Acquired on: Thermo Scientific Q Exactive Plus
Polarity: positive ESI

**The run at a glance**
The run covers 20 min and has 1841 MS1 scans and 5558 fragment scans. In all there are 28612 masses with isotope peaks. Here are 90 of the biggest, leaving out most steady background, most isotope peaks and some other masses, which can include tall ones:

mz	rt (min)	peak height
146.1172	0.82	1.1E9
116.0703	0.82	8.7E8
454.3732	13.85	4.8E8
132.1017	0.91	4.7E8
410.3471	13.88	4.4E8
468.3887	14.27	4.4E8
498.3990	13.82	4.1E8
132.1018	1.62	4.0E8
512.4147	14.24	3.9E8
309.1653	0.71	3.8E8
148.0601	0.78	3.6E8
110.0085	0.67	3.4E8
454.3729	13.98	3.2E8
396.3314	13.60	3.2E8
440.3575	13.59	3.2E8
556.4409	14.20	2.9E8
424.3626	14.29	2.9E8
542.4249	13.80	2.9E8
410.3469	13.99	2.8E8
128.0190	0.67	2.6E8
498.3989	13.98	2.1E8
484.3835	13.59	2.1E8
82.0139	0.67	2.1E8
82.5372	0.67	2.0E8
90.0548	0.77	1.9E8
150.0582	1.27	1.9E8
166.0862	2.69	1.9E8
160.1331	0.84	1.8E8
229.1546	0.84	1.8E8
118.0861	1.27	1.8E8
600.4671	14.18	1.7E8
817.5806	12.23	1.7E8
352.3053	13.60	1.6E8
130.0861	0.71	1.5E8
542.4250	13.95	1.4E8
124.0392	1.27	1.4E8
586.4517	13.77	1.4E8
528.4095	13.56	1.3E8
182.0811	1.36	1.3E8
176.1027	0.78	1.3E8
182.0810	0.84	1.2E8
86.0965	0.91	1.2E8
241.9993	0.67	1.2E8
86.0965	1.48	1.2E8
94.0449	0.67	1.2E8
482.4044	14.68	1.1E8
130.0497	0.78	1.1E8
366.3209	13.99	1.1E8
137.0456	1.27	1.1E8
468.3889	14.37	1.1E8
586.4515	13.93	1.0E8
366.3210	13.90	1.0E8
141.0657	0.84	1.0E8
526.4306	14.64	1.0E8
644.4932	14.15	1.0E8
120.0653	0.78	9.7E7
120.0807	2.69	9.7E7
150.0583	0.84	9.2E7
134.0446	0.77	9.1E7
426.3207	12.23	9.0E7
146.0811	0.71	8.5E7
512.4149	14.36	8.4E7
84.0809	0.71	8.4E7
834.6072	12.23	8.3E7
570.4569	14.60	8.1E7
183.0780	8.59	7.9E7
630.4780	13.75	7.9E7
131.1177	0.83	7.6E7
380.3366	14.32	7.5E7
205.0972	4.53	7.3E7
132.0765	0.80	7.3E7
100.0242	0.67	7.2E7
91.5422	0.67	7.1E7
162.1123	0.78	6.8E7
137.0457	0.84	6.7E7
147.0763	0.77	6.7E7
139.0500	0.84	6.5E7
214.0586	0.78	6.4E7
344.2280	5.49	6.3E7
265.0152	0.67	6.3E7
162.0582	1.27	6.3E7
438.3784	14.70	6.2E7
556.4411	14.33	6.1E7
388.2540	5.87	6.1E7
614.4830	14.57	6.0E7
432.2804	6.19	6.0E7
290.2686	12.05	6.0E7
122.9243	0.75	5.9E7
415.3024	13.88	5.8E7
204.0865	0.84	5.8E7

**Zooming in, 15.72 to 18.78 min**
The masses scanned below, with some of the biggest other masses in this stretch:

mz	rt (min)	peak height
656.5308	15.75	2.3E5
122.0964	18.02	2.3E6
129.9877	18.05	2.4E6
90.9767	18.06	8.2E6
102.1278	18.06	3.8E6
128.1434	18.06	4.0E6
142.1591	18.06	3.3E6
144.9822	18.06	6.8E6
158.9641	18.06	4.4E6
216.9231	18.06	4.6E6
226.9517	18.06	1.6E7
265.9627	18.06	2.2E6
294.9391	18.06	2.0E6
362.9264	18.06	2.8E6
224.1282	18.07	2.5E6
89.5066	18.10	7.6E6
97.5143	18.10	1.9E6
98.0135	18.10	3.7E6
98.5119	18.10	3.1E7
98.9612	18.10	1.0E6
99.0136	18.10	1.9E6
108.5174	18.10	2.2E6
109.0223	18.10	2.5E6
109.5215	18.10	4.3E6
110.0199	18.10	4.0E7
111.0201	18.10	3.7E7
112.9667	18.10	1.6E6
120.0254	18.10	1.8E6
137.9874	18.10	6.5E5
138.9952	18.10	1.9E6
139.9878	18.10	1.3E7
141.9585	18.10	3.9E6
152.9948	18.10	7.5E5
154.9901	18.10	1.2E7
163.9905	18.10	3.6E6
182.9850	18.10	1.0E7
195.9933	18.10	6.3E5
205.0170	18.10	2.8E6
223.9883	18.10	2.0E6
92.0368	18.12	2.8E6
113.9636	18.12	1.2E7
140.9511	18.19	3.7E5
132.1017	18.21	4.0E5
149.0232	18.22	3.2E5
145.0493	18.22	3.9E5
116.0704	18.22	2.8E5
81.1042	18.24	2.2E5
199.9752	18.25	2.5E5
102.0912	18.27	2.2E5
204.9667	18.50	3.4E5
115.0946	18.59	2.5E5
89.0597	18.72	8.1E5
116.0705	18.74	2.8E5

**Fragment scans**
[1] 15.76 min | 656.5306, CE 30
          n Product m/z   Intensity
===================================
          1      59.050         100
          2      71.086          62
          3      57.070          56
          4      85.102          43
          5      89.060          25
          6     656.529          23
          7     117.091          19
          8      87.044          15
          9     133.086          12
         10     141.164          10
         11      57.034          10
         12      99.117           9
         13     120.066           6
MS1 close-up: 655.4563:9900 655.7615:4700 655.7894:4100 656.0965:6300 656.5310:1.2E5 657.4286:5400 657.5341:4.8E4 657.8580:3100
C34H74NO10+; most likely C34H70O10 as [M+NH4]+. No structure assigned. (p = 0.76). Likely class: Organooxygen compounds.
Peak formulas, by exact mass:
57.034: C3H5O+
57.070: C4H9+
59.050: C3H7O+
71.086: C5H11+
85.102: C6H13+
87.044: C4H7O2+
99.117: C7H15+
117.091: C6H13O2+
141.164: C10H21+
656.529: C34H74NO10+ precursor

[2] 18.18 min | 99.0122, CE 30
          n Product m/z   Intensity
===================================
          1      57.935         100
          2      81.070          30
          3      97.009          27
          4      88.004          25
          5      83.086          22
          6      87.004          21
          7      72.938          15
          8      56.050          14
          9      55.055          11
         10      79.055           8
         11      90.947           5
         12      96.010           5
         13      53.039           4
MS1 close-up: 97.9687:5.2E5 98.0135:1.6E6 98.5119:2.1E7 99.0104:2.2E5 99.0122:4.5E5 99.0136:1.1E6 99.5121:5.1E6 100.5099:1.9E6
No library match. No formula scored well. The spectrum may be mixed.

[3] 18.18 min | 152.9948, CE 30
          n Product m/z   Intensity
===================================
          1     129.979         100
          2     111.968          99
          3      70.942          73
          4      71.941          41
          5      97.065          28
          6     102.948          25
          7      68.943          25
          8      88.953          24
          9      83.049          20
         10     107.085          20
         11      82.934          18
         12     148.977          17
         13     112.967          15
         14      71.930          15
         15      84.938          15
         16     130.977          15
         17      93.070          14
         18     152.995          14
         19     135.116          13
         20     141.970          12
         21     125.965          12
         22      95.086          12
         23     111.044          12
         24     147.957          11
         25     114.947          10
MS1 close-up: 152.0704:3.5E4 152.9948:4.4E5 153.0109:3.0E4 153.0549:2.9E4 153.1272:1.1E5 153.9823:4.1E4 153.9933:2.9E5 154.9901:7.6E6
Reads as inorganic or metal-containing ion. (p = 0.80)

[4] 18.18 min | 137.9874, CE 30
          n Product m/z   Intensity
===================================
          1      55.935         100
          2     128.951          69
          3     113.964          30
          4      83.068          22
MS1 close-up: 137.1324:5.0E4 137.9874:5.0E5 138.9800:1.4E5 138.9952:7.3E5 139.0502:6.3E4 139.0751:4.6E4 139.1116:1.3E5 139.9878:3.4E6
Reads as inorganic or metal-containing ion. (p = 0.65)

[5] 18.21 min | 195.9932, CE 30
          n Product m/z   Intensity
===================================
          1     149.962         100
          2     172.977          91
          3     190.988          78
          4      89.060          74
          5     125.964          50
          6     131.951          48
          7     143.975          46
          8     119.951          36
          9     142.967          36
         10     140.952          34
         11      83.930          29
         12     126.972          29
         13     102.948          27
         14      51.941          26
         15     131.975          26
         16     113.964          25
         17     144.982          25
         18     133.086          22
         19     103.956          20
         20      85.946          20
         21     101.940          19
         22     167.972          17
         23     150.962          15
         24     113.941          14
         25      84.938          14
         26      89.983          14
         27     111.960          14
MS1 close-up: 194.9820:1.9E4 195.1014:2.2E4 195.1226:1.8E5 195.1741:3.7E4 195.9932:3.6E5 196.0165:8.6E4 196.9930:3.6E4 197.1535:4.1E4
Reads as inorganic or metal-containing ion. (p = 0.80)

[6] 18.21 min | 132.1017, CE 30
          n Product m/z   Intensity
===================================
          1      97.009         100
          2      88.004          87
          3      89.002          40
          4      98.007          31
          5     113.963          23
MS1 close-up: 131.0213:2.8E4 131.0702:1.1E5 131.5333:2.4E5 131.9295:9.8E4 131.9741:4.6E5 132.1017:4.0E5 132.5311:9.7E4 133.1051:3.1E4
Ion formula probably C6H14NO2+. Much of the strong signal is not assigned to this ion. The spectrum may be mixed.

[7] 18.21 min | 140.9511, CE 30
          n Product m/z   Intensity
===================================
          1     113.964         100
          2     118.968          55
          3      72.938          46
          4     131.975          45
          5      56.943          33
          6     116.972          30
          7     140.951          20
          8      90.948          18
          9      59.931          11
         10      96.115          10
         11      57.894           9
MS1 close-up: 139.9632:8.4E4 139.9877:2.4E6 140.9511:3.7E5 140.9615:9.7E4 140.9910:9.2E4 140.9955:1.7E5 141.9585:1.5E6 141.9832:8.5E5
Reads as inorganic or metal-containing ion. (p = 0.80) The spectrum may be mixed.

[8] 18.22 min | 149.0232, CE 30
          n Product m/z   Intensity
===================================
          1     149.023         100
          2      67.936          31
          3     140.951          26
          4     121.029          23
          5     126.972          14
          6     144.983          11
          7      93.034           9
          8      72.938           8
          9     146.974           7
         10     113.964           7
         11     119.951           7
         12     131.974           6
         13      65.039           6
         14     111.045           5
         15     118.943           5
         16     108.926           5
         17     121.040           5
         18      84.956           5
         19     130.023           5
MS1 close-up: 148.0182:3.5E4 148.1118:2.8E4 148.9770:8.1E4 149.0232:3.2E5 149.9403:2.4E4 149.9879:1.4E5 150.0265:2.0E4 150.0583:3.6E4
Composition C8H5O3+; not identified further. May be an in-source fragment.

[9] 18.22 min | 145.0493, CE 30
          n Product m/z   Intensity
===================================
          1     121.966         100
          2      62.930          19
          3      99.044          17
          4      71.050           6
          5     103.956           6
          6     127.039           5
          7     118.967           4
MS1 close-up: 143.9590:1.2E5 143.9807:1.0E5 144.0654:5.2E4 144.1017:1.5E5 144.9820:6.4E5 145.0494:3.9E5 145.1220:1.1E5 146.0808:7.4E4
Composition C6H9O4+; not identified further. Much of the strong signal is not assigned to this ion. The spectrum may be mixed.

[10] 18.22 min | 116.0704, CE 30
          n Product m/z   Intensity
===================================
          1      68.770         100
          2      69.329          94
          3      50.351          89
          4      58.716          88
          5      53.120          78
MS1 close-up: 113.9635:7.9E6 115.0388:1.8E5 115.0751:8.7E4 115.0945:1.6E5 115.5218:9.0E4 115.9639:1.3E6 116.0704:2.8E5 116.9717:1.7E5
Ion formula probably C5H10NO2+. This scan alone may not settle the call. Much of the strong signal is not assigned to this ion. The spectrum may be mixed.

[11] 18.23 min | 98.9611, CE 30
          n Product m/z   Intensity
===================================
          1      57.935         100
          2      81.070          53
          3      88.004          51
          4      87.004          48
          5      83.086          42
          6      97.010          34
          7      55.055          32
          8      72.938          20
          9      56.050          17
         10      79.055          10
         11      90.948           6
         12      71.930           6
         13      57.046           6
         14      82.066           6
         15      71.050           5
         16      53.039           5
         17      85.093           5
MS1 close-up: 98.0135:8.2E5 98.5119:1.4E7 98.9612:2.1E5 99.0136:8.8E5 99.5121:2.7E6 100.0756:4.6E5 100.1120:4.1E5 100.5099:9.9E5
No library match. No formula scored well. The spectrum may be mixed.

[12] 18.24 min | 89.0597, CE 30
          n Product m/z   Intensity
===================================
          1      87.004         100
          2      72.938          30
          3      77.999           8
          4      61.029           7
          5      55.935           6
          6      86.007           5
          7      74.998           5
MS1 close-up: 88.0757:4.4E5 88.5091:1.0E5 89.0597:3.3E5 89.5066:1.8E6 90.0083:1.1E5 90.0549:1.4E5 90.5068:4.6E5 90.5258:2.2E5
C4H9O2+; most likely C4H8O2 as [M+H]+. No structure assigned. Much of the strong signal is not assigned to this ion. The spectrum may be mixed.

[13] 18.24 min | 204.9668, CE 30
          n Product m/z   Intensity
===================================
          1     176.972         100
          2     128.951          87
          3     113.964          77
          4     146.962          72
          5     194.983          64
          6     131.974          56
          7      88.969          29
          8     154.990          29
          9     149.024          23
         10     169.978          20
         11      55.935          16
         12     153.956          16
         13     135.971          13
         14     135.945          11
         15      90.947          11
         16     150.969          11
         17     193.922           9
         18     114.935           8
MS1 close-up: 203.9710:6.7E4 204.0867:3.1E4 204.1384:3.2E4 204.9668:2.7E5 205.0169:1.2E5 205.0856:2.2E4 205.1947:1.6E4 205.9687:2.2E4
Reads as inorganic or metal-containing ion. (p = 0.80)

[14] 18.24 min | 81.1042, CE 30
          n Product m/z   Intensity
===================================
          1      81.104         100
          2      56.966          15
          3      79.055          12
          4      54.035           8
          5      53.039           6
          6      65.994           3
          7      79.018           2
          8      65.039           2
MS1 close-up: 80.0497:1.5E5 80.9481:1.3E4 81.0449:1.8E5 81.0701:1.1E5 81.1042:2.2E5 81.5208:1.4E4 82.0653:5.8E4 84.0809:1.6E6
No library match. No formula scored well. The spectrum may be mixed.

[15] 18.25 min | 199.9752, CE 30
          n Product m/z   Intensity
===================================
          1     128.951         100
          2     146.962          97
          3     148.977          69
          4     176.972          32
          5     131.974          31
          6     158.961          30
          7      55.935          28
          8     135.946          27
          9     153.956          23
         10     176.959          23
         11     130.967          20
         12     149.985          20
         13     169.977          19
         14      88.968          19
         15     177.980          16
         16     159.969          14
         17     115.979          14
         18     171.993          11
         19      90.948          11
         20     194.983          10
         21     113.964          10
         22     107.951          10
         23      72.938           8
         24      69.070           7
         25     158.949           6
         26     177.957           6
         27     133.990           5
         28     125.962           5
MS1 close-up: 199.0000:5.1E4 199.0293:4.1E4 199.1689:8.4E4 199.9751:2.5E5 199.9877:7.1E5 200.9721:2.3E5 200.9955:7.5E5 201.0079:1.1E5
Reads as inorganic or metal-containing ion. (p = 0.80) The spectrum may be mixed.

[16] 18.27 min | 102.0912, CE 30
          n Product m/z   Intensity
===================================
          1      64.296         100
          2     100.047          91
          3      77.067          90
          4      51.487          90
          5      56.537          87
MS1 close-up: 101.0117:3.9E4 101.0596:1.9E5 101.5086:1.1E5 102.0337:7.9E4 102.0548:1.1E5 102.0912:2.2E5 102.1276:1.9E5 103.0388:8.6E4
Ion formula probably C5H12NO+. This scan alone may not settle the call. Much of the strong signal is not assigned to this ion. The spectrum may be mixed.

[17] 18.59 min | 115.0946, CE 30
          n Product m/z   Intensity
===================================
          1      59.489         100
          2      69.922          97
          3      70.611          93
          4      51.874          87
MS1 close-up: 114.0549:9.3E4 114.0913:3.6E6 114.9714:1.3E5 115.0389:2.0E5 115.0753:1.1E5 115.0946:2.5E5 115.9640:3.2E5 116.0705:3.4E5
Ion formula probably C6H12NO+. What was isolated is the M+1 isotope of that ion. The spectrum may be mixed.

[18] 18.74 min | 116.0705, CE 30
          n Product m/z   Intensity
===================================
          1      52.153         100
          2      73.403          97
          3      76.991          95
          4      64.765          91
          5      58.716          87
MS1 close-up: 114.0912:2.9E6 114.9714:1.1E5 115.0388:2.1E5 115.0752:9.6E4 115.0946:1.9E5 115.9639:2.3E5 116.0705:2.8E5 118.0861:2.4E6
Ion formula probably C5H10NO2+. This scan alone may not settle the call. Much of the strong signal is not assigned to this ion. The spectrum may be mixed.

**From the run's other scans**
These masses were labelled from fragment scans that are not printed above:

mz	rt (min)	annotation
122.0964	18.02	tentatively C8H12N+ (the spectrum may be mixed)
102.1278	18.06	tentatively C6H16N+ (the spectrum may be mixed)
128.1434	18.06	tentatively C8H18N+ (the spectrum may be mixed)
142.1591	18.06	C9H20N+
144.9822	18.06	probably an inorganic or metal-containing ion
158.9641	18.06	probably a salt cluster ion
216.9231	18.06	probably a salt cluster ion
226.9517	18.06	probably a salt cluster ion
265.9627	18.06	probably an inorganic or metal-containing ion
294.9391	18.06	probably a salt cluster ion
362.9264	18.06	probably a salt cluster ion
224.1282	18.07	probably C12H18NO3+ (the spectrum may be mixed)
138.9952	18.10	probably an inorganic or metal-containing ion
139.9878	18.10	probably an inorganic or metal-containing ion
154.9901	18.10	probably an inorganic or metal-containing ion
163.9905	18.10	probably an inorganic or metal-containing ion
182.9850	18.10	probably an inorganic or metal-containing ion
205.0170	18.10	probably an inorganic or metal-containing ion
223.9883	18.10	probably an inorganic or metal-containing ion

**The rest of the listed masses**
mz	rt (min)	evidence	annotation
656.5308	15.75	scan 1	probably C34H70O10 [M+NH4]+
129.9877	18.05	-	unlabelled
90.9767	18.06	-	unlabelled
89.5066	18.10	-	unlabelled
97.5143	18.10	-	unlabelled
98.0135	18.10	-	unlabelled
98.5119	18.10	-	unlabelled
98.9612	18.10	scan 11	unlabelled
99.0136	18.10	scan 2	unlabelled
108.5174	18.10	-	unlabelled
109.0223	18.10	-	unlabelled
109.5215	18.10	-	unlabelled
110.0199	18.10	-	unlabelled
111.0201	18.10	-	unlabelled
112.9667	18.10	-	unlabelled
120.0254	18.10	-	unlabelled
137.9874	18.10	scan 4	probably an inorganic or metal-containing ion
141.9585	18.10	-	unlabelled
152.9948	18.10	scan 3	probably an inorganic or metal-containing ion
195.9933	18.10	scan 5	probably an inorganic or metal-containing ion
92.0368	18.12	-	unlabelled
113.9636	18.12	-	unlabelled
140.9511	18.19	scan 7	probably an inorganic or metal-containing ion
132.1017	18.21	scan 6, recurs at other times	tentatively C6H14NO2+ (the spectrum may be mixed) (perhaps background, or a peak's tail)
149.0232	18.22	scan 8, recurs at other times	probably C8H5O3+ (perhaps background, or a peak's tail)
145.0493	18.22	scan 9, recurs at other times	probably C6H9O4+ (the spectrum may be mixed) (perhaps background, or a peak's tail)
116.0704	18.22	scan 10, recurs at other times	tentatively C5H10NO2+ (the spectrum may be mixed) (perhaps background, or a peak's tail)
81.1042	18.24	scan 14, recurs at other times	unlabelled (perhaps background, or a peak's tail)
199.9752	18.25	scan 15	probably an inorganic or metal-containing ion
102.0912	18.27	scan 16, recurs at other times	tentatively C5H12NO+ (the spectrum may be mixed) (perhaps background, or a peak's tail)
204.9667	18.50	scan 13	probably an inorganic or metal-containing ion
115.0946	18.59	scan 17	perhaps an isotope peak of C6H12NO+
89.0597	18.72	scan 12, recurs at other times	probably C4H8O2 [M+H]+ (the spectrum may be mixed) (perhaps background, or a peak's tail)
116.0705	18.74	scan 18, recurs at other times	tentatively C5H10NO2+ (the spectrum may be mixed) (perhaps background, or a peak's tail)